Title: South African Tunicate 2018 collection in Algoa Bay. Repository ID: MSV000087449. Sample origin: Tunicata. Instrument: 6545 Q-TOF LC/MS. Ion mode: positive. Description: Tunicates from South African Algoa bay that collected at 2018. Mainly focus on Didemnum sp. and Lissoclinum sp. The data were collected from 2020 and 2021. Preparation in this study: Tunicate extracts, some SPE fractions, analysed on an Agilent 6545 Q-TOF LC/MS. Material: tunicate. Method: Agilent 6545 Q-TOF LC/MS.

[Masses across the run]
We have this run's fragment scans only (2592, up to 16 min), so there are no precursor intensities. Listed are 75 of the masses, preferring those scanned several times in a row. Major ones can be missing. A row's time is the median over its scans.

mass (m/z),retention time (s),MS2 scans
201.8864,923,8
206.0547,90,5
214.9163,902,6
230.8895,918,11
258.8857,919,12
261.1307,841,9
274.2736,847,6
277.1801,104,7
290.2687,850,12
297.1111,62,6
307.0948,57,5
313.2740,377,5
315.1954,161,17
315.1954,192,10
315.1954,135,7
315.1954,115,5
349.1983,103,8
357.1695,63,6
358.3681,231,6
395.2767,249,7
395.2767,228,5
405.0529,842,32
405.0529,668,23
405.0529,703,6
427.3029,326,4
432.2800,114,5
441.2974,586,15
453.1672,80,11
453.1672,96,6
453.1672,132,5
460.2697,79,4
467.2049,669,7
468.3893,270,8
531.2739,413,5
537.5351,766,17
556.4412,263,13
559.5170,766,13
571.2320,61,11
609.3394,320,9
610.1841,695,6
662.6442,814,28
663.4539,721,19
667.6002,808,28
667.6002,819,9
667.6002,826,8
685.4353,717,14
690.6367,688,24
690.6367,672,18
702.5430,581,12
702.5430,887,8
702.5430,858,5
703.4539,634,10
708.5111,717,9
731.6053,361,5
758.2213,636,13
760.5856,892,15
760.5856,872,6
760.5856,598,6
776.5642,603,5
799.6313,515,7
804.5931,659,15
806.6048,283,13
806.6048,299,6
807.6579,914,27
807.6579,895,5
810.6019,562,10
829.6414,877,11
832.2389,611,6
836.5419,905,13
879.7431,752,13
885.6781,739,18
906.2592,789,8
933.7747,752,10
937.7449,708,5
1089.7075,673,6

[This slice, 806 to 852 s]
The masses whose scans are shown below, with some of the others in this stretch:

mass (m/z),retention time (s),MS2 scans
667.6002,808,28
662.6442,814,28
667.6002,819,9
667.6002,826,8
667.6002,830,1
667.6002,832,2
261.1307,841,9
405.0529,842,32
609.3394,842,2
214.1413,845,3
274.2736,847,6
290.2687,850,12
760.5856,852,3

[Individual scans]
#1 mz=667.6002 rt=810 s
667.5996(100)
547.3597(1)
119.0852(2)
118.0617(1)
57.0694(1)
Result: Ion C43H80NaO3+, likely [M+Na]+ of C43H80O3; structure open. Another ion of the same compound would help confirm this. Confidence 0.80.
Peak assignments: 57.0694 C4H9+ | 119.0852 C9H11+ | 667.5996 C43H80NaO3+ (precursor)

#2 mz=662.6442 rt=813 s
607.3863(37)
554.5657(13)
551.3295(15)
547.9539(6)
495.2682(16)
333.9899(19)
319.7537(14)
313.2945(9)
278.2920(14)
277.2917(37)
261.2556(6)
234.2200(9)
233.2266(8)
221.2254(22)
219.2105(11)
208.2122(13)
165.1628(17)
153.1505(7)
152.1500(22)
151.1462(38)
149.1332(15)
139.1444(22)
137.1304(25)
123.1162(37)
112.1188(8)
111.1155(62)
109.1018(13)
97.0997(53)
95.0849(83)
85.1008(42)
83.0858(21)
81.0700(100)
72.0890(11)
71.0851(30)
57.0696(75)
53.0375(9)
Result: Ion C43H84NO3+, likely [M+NH4]+ of C43H80O3; structure open. This scan alone may not settle the call. Confidence 0.80.
Peak assignments: 57.0696 C4H9+ | 71.0851 C5H11+ | 81.0700 C6H9+ | 83.0858 C6H11+ | 85.1008 C6H13+ | 95.0849 C7H11+ | 109.1018 C8H13+ | 123.1162 C9H15+ | 149.1332 C11H17+ | 165.1628 C12H21+ | 219.2105 C16H27+ | 221.2254 C16H29+ | 233.2266 C17H29+

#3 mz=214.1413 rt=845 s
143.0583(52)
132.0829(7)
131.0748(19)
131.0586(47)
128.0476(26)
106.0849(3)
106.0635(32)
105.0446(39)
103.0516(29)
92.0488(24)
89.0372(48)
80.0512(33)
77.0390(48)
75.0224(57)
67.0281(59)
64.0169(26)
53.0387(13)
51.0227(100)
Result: Unassigned.

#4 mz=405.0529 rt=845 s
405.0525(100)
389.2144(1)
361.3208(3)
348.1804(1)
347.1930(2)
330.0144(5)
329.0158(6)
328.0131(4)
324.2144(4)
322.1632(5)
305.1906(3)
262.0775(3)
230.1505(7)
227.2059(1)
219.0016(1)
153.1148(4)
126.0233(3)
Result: Ion formula probably C24H18ClS2+. This scan alone may not settle the call.

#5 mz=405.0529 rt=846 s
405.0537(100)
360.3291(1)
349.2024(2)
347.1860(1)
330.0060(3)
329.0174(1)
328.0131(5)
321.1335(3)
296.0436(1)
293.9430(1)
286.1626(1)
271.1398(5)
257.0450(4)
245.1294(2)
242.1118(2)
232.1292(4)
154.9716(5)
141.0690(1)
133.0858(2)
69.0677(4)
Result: Ion formula probably C24H18ClS2+. This scan alone may not settle the call.

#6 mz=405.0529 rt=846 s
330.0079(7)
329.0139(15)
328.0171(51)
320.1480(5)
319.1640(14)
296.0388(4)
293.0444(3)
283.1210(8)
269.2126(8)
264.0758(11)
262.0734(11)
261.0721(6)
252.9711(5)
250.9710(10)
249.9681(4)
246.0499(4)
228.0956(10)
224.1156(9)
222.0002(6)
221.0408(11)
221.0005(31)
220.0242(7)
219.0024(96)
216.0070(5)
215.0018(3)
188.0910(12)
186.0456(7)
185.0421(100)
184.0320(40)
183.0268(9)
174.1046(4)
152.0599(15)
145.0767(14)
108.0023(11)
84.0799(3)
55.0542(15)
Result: Ion C24H18ClS2+, likely [M]+ of C24H18ClS2; structure open. Confidence 0.73.
Candidates for C24H18ClS2 [M]+, with the chance of each: (4-chlorophenyl)-phenyl-(4-phenylsulfanylphenyl)sulfanium, Clc1ccc([S+](c2ccccc2)c2ccc(Sc3ccccc3)cc2)cc1 7% | Clc1cc([S+](c2ccccc2)c2ccccc2)ccc1Sc1ccccc1 (in silico) 3% | none of these 90%
Peak assignments: 55.0542 C4H7+ | 108.0023 C6H4S+• | 183.0268 C12H7S+ | 185.0421 C12H9S+ | 219.0024 C12H8ClS+ | 221.0408 C15H9S+ | 261.0721 C18H13S+

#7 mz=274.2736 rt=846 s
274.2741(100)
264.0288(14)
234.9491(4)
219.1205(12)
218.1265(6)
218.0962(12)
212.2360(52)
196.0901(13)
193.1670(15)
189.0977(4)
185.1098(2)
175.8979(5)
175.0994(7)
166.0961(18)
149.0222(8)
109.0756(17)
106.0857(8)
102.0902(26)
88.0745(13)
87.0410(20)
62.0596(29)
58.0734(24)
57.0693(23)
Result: Ion formula probably C16H36NO2+.

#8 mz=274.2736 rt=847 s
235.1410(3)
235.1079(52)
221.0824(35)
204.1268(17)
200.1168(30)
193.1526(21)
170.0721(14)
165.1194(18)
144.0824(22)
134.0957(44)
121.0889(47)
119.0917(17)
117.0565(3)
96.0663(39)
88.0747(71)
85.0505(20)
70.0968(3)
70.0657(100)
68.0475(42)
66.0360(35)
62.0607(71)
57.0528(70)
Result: Ion formula probably C16H36NO2+. Some main peaks are unassigned, so the spectrum may be mixed.

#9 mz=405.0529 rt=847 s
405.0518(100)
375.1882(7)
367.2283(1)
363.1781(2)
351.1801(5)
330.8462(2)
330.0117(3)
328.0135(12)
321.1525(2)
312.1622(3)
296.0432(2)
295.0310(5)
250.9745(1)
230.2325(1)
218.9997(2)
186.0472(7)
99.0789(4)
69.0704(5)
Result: Ion formula probably C24H18ClS2+. This scan alone may not settle the call. Confidence 0.74.
Peak assignments: 69.0704 C5H9+ | 250.9745 C12H8ClS2+ | 296.0432 C18H13ClS+• | 328.0135 C18H13ClS2+• | 405.0518 C24H18ClS2+ (precursor)

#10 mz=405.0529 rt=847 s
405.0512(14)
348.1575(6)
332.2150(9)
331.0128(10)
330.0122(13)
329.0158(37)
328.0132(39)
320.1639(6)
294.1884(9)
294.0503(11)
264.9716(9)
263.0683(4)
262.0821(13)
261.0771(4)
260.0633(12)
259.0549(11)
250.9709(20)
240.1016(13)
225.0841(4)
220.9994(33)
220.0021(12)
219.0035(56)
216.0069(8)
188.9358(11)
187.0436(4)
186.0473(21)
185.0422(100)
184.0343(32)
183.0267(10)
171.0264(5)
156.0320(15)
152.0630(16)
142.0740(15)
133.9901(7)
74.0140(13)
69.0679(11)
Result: Ion C24H18ClS2+, likely [M]+ of C24H18ClS2; structure open. Confidence 0.73.
Candidates for C24H18ClS2 [M]+, with the chance of each: (4-chlorophenyl)-phenyl-(4-phenylsulfanylphenyl)sulfanium, Clc1ccc([S+](c2ccccc2)c2ccc(Sc3ccccc3)cc2)cc1 7% | Clc1cc([S+](c2ccccc2)c2ccccc2)ccc1Sc1ccccc1 (in silico) 3% | none of these 90%
Peak assignments: 171.0264 C11H7S+ | 183.0267 C12H7S+ | 184.0343 C12H8S+• | 185.0422 C12H9S+ | 219.0035 C12H8ClS+ | 262.0821 C18H14S+• | 328.0132 C18H13ClS2+• | 405.0512 C24H18ClS2+ (precursor)

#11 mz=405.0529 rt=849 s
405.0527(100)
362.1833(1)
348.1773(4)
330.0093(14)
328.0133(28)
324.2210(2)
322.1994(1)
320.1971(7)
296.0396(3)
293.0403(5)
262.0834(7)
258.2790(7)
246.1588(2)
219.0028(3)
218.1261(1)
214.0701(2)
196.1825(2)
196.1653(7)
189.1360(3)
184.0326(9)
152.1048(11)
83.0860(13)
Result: Ion formula probably C24H18ClS2+. This scan alone may not settle the call.

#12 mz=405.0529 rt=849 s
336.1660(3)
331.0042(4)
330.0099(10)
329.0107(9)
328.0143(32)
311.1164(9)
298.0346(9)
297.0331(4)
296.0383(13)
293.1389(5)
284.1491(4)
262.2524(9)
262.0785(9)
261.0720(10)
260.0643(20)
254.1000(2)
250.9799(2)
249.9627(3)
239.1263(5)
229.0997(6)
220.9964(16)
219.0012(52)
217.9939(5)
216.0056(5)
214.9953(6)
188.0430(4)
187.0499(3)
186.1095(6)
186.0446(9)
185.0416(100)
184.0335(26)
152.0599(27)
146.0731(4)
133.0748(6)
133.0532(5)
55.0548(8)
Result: Ion C24H18ClS2+, likely [M]+ of C24H18ClS2; structure open. Confidence 0.74.
Candidates for C24H18ClS2 [M]+, with the chance of each: (4-chlorophenyl)-phenyl-(4-phenylsulfanylphenyl)sulfanium, Clc1ccc([S+](c2ccccc2)c2ccc(Sc3ccccc3)cc2)cc1 7% | Clc1cc([S+](c2ccccc2)c2ccccc2)ccc1Sc1ccccc1 (in silico) 3% | none of these 90%
Peak assignments: 55.0548 C4H7+ | 184.0335 C12H8S+• | 185.0416 C12H9S+ | 260.0643 C18H12S+• | 261.0720 C18H13S+ | 328.0143 C18H13ClS2+•

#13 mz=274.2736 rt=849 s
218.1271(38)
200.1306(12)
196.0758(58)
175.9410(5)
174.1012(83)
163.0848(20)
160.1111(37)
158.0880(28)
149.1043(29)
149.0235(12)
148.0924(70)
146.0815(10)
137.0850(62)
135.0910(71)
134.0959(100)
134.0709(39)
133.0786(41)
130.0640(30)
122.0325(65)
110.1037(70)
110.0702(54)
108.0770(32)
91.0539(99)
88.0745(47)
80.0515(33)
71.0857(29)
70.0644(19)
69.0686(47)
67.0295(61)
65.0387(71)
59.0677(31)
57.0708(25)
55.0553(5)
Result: Ion formula probably C16H36NO2+. Some main peaks are unassigned, so the spectrum may be mixed.

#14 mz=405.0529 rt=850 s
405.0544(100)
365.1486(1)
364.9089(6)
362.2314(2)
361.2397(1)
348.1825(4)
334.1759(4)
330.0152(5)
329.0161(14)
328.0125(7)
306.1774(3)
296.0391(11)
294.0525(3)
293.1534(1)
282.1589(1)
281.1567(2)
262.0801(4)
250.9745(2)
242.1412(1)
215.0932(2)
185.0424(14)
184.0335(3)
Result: Ion C24H18ClS2+, likely [M]+ of C24H18ClS2; structure open. This scan alone may not settle the call. Confidence 0.72.
Peak assignments: 184.0335 C12H8S+• | 185.0424 C12H9S+ | 250.9745 C12H8ClS2+ | 262.0801 C18H14S+• | 294.0525 C18H14S2+• | 328.0125 C18H13ClS2+• | 405.0544 C24H18ClS2+ (precursor)

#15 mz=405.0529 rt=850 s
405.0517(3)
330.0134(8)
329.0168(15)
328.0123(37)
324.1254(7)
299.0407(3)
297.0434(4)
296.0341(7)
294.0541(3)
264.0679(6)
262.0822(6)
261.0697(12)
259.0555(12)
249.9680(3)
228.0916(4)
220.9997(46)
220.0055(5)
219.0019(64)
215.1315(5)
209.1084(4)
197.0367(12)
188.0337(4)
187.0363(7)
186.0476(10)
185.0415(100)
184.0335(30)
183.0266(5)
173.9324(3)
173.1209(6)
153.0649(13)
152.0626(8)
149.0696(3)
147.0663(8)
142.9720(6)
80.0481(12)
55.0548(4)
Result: Ion C24H18ClS2+, likely [M]+ of C24H18ClS2; structure open. Confidence 0.73.
Candidates for C24H18ClS2 [M]+, with the chance of each: (4-chlorophenyl)-phenyl-(4-phenylsulfanylphenyl)sulfanium, Clc1ccc([S+](c2ccccc2)c2ccc(Sc3ccccc3)cc2)cc1 7% | Clc1cc([S+](c2ccccc2)c2ccccc2)ccc1Sc1ccccc1 (in silico) 3% | none of these 90%
Peak assignments: 55.0548 C4H7+ | 142.9720 C6H4ClS+ | 183.0266 C12H7S+ | 184.0335 C12H8S+• | 185.0415 C12H9S+ | 219.0019 C12H8ClS+ | 405.0517 C24H18ClS2+ (precursor)

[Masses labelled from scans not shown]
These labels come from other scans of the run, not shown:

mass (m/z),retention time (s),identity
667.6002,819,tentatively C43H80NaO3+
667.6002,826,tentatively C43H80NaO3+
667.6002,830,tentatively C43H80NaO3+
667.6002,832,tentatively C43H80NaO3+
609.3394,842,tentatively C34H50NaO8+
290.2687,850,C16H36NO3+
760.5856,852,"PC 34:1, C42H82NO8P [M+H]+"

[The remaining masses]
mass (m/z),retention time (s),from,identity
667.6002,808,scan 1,probably C43H80O3 [M+Na]+
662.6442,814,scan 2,probably C43H80O3 [M+NH4]+
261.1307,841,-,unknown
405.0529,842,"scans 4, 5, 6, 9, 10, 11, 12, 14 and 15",probably C24H18ClS2 [M]+
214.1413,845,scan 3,unknown
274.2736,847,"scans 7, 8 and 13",tentatively C16H36NO2+